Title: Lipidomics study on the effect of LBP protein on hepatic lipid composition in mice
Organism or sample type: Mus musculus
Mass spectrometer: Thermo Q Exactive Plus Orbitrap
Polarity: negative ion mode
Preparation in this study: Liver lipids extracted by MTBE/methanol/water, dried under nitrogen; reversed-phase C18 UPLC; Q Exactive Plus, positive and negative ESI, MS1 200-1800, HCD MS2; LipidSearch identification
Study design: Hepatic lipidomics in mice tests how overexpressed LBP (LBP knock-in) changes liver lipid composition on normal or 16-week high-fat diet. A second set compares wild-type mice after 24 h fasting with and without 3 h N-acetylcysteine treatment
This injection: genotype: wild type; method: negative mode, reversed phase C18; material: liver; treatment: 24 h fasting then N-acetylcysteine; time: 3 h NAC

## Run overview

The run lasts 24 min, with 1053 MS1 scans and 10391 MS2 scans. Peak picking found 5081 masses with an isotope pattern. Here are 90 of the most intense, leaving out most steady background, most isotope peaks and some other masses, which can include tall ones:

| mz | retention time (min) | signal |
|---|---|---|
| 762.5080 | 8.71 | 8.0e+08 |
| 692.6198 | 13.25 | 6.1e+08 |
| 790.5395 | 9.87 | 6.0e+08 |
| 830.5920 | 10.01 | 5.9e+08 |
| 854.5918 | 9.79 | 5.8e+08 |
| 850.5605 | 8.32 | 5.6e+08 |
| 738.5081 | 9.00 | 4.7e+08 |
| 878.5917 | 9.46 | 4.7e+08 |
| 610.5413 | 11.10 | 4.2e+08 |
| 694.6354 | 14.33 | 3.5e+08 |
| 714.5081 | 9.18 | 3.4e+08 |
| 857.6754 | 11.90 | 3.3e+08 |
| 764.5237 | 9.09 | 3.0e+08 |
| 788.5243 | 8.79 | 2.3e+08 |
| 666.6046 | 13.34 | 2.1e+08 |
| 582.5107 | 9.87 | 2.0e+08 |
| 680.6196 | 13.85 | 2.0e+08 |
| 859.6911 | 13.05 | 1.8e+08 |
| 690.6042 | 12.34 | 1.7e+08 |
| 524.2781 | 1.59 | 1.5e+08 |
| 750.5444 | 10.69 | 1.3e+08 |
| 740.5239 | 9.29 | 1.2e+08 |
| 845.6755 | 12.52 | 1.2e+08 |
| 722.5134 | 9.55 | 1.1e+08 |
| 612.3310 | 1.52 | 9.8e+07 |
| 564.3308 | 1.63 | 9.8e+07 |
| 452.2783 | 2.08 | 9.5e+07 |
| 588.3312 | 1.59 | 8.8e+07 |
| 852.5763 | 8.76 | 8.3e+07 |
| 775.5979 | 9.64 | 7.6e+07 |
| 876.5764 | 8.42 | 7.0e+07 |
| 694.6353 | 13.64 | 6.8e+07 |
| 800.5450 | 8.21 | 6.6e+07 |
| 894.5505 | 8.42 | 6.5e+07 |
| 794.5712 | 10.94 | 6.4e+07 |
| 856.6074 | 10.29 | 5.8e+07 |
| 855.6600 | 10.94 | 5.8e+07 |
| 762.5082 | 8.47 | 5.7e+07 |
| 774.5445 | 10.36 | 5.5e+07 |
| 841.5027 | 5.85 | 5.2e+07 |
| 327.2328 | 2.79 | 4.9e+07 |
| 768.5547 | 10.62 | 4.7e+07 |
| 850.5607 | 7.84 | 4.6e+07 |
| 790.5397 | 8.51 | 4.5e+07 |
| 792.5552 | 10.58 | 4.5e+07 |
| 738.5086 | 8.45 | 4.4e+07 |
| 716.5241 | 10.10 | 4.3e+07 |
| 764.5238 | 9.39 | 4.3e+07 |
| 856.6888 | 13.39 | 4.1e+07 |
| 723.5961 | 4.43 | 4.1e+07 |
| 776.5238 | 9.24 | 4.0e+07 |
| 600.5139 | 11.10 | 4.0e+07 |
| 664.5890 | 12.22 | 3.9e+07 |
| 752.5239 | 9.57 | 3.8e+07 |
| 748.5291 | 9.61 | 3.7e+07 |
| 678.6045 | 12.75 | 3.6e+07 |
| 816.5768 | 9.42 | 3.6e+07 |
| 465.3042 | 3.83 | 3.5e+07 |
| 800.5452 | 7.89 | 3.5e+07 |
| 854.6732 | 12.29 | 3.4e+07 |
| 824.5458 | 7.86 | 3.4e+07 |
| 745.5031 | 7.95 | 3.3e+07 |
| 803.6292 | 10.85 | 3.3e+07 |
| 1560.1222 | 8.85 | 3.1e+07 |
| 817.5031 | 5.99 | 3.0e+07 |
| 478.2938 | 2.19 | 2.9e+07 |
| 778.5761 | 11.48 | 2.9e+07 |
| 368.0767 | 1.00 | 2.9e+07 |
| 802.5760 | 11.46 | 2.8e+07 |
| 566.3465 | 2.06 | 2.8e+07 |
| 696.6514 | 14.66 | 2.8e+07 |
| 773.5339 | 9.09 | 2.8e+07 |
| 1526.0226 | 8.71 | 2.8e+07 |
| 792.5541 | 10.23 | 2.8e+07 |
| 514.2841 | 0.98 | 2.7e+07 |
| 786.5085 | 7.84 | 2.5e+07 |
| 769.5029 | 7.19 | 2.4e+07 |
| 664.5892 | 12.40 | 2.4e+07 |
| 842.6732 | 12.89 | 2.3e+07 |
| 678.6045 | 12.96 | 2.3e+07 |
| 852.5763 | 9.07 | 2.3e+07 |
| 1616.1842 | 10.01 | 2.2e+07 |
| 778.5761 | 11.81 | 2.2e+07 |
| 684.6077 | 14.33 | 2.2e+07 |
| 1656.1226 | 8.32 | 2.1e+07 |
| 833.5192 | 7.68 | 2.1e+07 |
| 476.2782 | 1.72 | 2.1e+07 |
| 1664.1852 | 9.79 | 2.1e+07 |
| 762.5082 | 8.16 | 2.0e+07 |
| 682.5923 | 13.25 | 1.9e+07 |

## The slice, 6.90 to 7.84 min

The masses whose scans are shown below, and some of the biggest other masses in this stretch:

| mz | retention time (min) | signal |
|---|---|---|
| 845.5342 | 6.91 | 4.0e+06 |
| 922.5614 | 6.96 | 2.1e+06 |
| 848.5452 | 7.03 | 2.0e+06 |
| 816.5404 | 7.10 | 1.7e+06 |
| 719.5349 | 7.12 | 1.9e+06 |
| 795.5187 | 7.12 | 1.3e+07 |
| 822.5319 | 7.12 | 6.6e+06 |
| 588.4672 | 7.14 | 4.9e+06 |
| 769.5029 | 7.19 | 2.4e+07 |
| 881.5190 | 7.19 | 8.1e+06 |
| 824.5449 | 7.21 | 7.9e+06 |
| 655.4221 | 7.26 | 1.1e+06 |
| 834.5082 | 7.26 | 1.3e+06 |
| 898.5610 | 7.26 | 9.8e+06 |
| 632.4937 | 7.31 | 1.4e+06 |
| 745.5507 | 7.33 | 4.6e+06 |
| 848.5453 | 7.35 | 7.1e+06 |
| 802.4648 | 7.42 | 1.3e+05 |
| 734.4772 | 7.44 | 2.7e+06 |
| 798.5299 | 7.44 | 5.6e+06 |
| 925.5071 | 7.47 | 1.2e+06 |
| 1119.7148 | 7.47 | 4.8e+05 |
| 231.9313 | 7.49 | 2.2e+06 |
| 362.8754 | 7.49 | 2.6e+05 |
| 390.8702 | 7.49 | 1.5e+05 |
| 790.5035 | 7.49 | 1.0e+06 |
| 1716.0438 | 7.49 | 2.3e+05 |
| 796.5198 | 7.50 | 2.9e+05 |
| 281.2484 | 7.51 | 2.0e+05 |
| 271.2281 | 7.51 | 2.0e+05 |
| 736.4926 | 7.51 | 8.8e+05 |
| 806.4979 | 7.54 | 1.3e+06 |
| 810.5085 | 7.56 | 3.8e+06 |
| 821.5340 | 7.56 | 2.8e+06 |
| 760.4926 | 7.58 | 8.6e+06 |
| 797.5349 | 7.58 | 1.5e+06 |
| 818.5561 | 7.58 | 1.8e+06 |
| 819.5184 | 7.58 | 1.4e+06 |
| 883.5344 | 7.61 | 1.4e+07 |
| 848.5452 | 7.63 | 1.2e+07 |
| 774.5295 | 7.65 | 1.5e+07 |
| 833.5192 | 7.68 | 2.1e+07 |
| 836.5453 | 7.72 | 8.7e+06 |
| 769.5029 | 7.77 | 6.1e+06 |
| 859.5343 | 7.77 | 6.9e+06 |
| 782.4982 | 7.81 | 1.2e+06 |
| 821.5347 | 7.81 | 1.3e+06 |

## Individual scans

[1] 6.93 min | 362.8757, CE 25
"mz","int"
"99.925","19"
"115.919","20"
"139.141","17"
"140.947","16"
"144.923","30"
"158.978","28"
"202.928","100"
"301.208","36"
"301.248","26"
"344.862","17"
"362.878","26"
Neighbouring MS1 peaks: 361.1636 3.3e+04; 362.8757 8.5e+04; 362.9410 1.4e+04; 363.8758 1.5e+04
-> Reads as inorganic or metal-containing ion. Confidence 0.80.

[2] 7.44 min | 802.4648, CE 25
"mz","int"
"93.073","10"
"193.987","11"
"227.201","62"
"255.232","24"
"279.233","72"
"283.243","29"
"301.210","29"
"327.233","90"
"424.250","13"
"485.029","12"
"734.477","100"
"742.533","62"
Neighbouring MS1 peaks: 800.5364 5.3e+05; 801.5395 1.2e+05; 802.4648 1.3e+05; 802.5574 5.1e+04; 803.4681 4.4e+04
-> A weak lead: PE 36:6, C41H70NO8P, [M-H+HCOONa]-. Another ion of the same compound would help confirm this. Confidence 0.52.
Peak assignments: 227.201: C14H27O2-; 255.232: C16H31O2-; 279.233: C18H31O2-; 283.243: C21H31-; 327.233: C22H31O2-; 424.250: C26H34NO4-; 734.477: C41H69NO8P- (CHNaO2 lost)

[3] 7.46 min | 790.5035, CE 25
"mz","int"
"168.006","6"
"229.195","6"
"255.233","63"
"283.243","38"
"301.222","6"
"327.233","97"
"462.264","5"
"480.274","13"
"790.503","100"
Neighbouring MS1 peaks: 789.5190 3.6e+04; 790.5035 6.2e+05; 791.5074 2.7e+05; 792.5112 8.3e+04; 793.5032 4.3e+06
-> Ion C44H73NO9P-, likely [M-H]- of C44H74NO9P; structure open. Confidence 0.85. Likely class: Glycerophospholipids.
Ranked candidates for C44H74NO9P [M-H]-: CCC=CCC=CCC=CCC=CCC=CCC=CCCC(=O)OC(COC(=O)CCCCCCCCCCCCCCC)COP(=O)(O)OCCNC=O (in silico), p=9%; CCC=CCC=CCC=CCC=CCC=CCC=CCCC(=O)OCC(COP(=O)(O)OCCNC(=O)CCCCCCCCCCCCC)OC(=O)CC, p=3%; something else, p=88%
Peak assignments: 168.006: C3H7NO5P-; 229.195: C17H25-; 255.233: C16H31O2-; 283.243: C21H31-; 327.233: C22H31O2-; 480.274: C29H38NO5-; 790.503: C44H73NO9P- (precursor)

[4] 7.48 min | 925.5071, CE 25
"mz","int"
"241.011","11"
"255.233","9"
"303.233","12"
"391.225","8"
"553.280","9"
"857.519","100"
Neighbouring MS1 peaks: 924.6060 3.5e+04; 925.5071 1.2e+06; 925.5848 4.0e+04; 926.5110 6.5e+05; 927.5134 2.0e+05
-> Probably PI 36:4, C45H79O13P, as [M-H+HCOONa]-. Another ion of the same compound would help confirm this. Confidence 0.87.
Peak assignments: 255.233: C16H31O2-; 303.233: C20H31O2-; 857.519: C45H78O13P- (CHNaO2 lost)

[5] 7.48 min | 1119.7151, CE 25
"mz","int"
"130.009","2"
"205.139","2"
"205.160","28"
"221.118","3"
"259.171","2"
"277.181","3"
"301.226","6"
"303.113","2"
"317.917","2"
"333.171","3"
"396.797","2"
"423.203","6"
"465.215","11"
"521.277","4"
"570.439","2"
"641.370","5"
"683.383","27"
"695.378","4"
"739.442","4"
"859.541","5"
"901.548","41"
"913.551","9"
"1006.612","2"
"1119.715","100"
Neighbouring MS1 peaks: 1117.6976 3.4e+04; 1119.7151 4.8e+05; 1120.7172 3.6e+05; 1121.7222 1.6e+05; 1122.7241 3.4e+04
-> Ion C69H99O12-, likely [M-H]- of C69H100O12; structure open. Confidence 0.91. Likely class: Carboxylic acids and derivatives.
Peak assignments: 205.160: C14H21O-; 221.118: C13H17O3-; 277.181: C17H25O3-; 333.171: C19H25O5-; 423.203: C22H31O8-; 641.370: C37H53O9-; 695.378: C40H55O10-; 739.442: C43H63O10-; 901.548: C54H77O11-; 1119.715: C69H99O12- (precursor)

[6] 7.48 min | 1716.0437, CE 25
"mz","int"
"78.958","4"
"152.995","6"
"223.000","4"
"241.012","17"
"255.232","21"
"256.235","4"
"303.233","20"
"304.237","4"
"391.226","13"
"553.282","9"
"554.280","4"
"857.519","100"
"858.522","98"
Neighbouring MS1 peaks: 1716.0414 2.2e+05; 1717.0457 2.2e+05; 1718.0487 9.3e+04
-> Appears at about the same time as scan 4, and the two masses fit one molecule, C45H79O13P, as [M-H+HCOONa]- there and [2M-H]- here. The ion is then C90H157O26P2-.

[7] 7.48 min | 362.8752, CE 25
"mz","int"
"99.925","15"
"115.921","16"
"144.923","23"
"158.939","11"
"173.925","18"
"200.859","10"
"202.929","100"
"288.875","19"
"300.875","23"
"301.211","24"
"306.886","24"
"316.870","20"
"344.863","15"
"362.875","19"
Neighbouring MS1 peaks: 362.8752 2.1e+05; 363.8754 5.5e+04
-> Reads as inorganic or metal-containing ion. Confidence 0.80.

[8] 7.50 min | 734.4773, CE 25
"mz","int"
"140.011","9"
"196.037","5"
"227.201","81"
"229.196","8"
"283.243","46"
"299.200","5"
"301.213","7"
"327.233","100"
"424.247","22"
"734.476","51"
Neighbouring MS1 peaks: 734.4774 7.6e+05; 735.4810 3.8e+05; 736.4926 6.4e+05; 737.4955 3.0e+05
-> Appears at about the same time as scan 2, and together they fit one molecule, C41H70NO8P, as [M-H+HCOONa]- there and [M-H]- here. Level 3: PE 14:0_22:6 | C41H70NO8P | [M-H]-.
Peak assignments: 140.011: C2H7NO4P-; 227.201: C14H27O2-; 229.196: C17H25-; 283.243: C21H31-; 299.200: C20H27O2-; 327.233: C22H31O2-; 424.247: C19H39NO7P-; 734.476: C41H69NO8P- (precursor)

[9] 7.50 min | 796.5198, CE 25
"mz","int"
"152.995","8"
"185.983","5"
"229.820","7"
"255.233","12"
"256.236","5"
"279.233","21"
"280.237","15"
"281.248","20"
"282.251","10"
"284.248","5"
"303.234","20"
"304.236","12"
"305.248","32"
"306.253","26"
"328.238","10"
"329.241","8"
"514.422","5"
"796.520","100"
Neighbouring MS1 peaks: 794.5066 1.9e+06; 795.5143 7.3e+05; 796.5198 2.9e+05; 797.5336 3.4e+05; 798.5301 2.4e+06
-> Ion formula probably C44H76O10P-. The selected precursor is its M+1 isotope peak.

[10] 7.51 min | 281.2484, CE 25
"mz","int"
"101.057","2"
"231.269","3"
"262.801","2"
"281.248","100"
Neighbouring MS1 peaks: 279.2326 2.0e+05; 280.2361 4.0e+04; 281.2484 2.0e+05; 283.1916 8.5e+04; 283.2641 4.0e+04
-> Ion formula probably C18H33O2-. May be an in-source fragment.

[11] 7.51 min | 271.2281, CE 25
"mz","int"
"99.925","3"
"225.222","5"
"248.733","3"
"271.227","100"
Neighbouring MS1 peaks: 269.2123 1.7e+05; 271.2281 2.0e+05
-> Ion formula C16H31O3-; adduct and structure open.

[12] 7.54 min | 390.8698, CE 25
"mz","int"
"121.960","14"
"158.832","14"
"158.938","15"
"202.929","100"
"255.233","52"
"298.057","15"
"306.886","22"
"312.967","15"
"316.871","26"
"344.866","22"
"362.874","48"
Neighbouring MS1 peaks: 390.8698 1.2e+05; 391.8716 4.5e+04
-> Reads as inorganic or metal-containing ion. Confidence 0.65.

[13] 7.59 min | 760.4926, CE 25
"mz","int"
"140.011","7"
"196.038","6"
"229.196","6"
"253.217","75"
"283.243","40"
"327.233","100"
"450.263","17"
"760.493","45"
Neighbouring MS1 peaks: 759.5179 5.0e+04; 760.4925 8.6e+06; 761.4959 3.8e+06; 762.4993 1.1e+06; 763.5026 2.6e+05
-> PE 16:1_22:6, C43H72NO8P, [M-H]-; phosphatidylethanolamine by its class-specific fragments.
Peak assignments: 140.011: C2H7NO4P-; 196.038: C5H11NO5P-; 229.196: C17H25-; 253.217: C16H29O2-; 283.243: C21H31-; 327.233: C22H31O2-; 450.263: C21H41NO7P-; 760.493: C43H71NO8P- (precursor)

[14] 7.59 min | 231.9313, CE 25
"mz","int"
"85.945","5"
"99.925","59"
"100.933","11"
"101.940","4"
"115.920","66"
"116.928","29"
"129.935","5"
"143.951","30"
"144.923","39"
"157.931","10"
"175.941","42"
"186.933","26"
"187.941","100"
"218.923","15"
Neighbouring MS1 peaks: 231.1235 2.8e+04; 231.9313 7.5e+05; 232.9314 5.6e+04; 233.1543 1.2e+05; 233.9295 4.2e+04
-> Reads as inorganic or metal-containing ion. Confidence 0.80.

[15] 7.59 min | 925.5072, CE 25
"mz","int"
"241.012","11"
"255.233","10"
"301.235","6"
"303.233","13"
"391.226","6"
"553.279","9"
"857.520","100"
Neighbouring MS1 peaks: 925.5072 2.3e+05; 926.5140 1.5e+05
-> Ion formula C46H79NaO15P-; adduct and structure open. Confidence 0.94. Likely class: Glycerophospholipids. Another ion of the same compound would help confirm this.
Peak assignments: 255.233: C16H31O2-; 303.233: C20H31O2-; 857.520: C45H78O13P- (CHNaO2 lost)

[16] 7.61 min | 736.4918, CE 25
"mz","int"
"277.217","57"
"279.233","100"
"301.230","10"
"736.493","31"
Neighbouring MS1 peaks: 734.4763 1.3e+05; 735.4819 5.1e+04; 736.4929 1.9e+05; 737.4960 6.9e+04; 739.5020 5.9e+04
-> Ion C41H71NO8P-, likely [M-H]- of C41H72NO8P; structure open. Confidence 0.92. Likely class: Glycerophospholipids.
Peak assignments: 277.217: C18H29O2-; 279.233: C18H31O2-; 736.493: C41H71NO8P- (precursor)

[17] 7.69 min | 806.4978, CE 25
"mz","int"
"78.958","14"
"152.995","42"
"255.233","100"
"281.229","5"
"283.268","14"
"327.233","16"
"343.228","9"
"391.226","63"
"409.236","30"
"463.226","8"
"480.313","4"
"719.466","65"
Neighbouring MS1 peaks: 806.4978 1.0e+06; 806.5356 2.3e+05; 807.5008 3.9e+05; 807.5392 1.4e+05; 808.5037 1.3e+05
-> Comes out with scan 13, and the two masses fit one molecule, C43H72NO8P, as [M-H]- there and [M+HCOO]- here. Going by this scan only: Fragments are those of a phosphatidylserine. Mass fits PS 16:0_22:6, C44H74NO10P, as [M-H]-.
Peak assignments: 152.995: C3H6O5P-; 255.233: C16H31O2-; 327.233: C22H31O2-; 343.228: C22H31O3-; 391.226: C19H36O6P-; 409.236: C19H38O7P-; 463.226: C25H36O6P-; 480.313: C30H42NO4-; 719.466: C41H68O8P- (C3H5NO2 lost)

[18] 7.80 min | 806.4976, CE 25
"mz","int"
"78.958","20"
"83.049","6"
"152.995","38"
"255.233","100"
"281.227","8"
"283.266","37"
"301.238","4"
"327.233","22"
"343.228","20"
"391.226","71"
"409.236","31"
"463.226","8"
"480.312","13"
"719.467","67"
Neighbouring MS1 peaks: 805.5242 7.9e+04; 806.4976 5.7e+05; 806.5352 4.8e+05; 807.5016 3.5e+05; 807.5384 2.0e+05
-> This mass peaks at the same time as that of scan 13, and together they fit one molecule, C43H72NO8P, as [M-H]- there and [M+HCOO]- here. From this scan alone: Lipid: PS 16:0_22:6 (C44H74NO10P, [M-H]-).
Peak assignments: 78.958: O3P-; 152.995: C3H6O5P-; 255.233: C16H31O2-; 281.227: C21H29-; 301.238: C17H33O4-; 327.233: C22H31O2-; 343.228: C22H31O3-; 391.226: C19H36O6P-; 409.236: C19H38O7P-; 463.226: C25H36O6P-; 480.312: C30H42NO4-; 719.467: C41H68O8P- (C3H5NO2 lost)

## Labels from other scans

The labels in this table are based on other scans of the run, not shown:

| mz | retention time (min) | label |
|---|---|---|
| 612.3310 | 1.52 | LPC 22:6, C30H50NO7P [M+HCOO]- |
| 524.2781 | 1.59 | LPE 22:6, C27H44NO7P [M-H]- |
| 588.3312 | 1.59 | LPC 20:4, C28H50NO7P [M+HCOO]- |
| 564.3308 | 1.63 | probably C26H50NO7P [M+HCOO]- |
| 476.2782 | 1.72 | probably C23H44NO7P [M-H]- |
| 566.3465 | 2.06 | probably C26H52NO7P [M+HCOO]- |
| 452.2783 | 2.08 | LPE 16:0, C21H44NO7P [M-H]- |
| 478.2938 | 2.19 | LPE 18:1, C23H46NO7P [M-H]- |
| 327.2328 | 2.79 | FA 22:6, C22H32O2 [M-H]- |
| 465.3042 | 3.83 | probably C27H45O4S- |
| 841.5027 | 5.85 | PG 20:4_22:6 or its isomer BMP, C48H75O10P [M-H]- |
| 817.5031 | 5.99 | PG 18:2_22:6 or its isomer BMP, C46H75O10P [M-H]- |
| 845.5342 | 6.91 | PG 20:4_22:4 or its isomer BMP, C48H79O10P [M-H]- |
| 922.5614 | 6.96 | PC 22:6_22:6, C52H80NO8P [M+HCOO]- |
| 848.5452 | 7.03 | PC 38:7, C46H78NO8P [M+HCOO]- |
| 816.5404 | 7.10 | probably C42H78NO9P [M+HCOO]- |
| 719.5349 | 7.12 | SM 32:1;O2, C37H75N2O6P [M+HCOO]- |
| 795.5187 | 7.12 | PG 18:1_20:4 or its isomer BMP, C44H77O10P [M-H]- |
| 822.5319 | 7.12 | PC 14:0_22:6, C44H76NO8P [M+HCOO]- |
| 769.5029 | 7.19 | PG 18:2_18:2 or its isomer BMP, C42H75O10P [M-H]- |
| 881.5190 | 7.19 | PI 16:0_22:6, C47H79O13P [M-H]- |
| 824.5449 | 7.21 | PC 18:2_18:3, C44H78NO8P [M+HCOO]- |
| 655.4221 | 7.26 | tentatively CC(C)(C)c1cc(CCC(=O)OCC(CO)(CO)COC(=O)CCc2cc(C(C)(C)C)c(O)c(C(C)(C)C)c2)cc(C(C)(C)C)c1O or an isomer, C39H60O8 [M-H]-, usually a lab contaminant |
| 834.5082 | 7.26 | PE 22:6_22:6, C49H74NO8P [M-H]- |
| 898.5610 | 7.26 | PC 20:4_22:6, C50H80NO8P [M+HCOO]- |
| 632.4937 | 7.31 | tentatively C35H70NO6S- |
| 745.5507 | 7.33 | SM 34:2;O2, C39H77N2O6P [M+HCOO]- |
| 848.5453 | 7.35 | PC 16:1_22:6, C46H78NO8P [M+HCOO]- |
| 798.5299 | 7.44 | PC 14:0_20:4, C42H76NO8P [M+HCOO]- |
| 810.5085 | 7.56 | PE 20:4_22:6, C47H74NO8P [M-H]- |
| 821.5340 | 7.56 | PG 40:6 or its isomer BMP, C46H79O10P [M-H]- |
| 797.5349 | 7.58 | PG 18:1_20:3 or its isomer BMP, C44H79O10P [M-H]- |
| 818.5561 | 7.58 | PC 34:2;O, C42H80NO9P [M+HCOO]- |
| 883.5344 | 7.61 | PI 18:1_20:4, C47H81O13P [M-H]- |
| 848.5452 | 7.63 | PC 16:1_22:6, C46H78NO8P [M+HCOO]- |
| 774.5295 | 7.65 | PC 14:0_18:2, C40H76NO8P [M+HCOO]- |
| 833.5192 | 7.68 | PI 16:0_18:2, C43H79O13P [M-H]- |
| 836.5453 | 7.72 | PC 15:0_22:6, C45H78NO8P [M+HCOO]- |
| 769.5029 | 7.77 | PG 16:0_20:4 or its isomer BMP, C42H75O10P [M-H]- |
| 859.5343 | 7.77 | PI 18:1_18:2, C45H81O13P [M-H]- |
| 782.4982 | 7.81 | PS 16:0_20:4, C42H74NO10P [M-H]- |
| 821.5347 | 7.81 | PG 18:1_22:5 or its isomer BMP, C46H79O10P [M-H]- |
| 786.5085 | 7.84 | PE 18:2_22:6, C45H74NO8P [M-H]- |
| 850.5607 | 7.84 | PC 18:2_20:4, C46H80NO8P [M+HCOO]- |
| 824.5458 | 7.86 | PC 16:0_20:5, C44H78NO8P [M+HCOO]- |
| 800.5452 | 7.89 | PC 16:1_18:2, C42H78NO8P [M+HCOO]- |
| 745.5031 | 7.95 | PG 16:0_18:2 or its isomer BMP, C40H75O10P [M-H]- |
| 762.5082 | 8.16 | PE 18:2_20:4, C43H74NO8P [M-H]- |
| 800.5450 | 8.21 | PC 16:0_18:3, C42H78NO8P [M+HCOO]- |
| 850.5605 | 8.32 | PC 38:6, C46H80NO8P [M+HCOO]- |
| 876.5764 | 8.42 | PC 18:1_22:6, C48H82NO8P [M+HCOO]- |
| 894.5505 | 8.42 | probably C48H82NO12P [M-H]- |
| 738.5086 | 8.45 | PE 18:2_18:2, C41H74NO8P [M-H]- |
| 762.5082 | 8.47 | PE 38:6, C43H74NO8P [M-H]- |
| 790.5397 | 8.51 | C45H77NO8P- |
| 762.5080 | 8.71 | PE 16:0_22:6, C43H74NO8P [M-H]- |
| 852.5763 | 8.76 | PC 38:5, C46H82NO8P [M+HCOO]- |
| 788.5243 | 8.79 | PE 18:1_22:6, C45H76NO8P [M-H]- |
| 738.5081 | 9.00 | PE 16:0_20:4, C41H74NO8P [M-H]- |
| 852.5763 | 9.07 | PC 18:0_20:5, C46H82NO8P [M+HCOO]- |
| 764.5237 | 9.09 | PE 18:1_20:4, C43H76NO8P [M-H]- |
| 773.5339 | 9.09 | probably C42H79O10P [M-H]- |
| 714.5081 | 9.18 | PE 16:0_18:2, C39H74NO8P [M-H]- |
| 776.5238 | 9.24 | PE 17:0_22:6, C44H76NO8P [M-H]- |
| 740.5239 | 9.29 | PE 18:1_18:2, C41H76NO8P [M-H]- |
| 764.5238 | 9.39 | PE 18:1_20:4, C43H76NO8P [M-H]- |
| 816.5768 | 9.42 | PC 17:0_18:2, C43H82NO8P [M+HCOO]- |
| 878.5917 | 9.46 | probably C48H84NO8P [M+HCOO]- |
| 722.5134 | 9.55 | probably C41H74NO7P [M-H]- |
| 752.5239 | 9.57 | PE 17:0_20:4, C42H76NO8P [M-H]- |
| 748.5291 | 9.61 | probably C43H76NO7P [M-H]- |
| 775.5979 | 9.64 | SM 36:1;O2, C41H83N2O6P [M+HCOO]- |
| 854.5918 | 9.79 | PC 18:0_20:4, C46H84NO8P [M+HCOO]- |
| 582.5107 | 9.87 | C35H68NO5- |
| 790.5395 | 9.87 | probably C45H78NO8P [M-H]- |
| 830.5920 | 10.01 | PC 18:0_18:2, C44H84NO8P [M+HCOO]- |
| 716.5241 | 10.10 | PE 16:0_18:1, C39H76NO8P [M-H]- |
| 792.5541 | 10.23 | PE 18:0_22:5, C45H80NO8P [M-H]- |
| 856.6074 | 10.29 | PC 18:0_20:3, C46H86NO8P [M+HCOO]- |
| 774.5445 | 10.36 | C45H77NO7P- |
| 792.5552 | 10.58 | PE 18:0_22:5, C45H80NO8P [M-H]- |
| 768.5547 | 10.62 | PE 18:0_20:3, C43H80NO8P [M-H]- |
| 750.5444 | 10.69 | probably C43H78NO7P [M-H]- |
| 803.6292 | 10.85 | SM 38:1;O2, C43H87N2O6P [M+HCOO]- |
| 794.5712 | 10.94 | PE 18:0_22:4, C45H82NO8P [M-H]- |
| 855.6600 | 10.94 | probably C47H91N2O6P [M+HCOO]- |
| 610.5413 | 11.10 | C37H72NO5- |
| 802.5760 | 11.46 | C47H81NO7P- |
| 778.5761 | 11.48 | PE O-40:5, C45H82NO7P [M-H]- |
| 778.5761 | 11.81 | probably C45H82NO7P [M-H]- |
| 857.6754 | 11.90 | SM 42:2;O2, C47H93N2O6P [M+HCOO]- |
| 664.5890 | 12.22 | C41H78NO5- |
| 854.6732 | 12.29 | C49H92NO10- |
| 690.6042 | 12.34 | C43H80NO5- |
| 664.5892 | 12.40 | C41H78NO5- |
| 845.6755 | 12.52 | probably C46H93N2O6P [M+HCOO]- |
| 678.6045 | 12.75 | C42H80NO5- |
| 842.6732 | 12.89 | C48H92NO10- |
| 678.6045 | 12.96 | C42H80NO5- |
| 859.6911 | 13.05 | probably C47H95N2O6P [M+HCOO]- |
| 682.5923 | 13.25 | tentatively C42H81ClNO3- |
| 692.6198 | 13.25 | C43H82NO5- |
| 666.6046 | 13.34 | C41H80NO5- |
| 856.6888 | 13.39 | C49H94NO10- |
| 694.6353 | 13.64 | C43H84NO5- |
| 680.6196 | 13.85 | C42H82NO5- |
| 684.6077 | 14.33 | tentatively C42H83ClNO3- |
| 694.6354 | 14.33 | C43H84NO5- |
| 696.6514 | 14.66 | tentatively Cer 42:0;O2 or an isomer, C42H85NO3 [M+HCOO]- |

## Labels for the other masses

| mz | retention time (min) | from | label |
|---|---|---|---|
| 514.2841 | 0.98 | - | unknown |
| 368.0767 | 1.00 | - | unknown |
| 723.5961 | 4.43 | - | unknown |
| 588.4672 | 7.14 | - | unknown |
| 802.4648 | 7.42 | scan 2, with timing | probably [M-H+HCOONa]- of the molecule that gives 734.4772 (PE 14:0_22:6) |
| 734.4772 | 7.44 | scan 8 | PE 14:0_22:6, C41H70NO8P [M-H]- |
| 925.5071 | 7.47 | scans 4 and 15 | likely PI 36:4, C45H79O13P [M-H+HCOONa]- |
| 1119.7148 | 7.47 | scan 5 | probably C69H100O12 [M-H]- |
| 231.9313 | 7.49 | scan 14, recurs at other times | probably an inorganic or metal-containing ion (perhaps background, or a peak's tail) |
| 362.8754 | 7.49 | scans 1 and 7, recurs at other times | probably an inorganic or metal-containing ion (perhaps background, or a peak's tail) |
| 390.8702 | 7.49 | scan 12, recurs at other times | probably an inorganic or metal-containing ion (perhaps background, or a peak's tail) |
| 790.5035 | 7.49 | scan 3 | probably C44H74NO9P [M-H]- |
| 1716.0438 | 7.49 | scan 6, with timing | probably [2M-H]- of the molecule that gives 925.5071 (likely PI 36:4) |
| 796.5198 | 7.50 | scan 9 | perhaps an isotope peak of C44H76O10P- |
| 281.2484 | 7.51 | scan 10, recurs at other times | tentatively C18H33O2- (perhaps background, or a peak's tail) |
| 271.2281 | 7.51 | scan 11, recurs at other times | probably C16H31O3- (perhaps background, or a peak's tail) |
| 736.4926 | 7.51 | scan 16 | probably C41H72NO8P [M-H]- |
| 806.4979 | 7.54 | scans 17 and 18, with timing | PS 16:0_22:6, C44H74NO10P [M-H]-, though it may just be [M+HCOO]- of the molecule that gives 760.4926 (PE 16:1_22:6) |
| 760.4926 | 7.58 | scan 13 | PE 16:1_22:6, C43H72NO8P [M-H]- |
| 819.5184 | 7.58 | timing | probably [M+Na-2H]- of the molecule that gives 797.5349 (PG 18:1_20:3 or its isomer BMP) |
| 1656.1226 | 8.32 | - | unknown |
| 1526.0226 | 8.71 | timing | probably [2M-H]- of the molecule that gives 762.5080 (PE 16:0_22:6) |
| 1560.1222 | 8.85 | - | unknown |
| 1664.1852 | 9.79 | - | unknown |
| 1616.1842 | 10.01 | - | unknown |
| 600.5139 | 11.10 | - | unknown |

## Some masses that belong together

- At 7.44 min, 2 masses probably come from one molecule, PE 14:0_22:6 (C41H70NO8P): 734.4772 [M-H]- and 802.4648 [M-H+HCOONa]-.
- At 7.47 min, 2 masses probably come from one molecule, likely PI 36:4 (C45H79O13P): 925.5071 [M-H+HCOONa]- and 1716.0438 [2M-H]-.
- At 7.58 min, 2 masses probably come from one molecule, PG 18:1_20:3 or its isomer BMP (C44H79O10P): 797.5349 [M-H]- and 819.5184 [M+Na-2H]-.
- At 8.71 min, 2 masses probably come from one molecule, PE 16:0_22:6 (C43H74NO8P): 762.5080 [M-H]- and 1526.0226 [2M-H]-.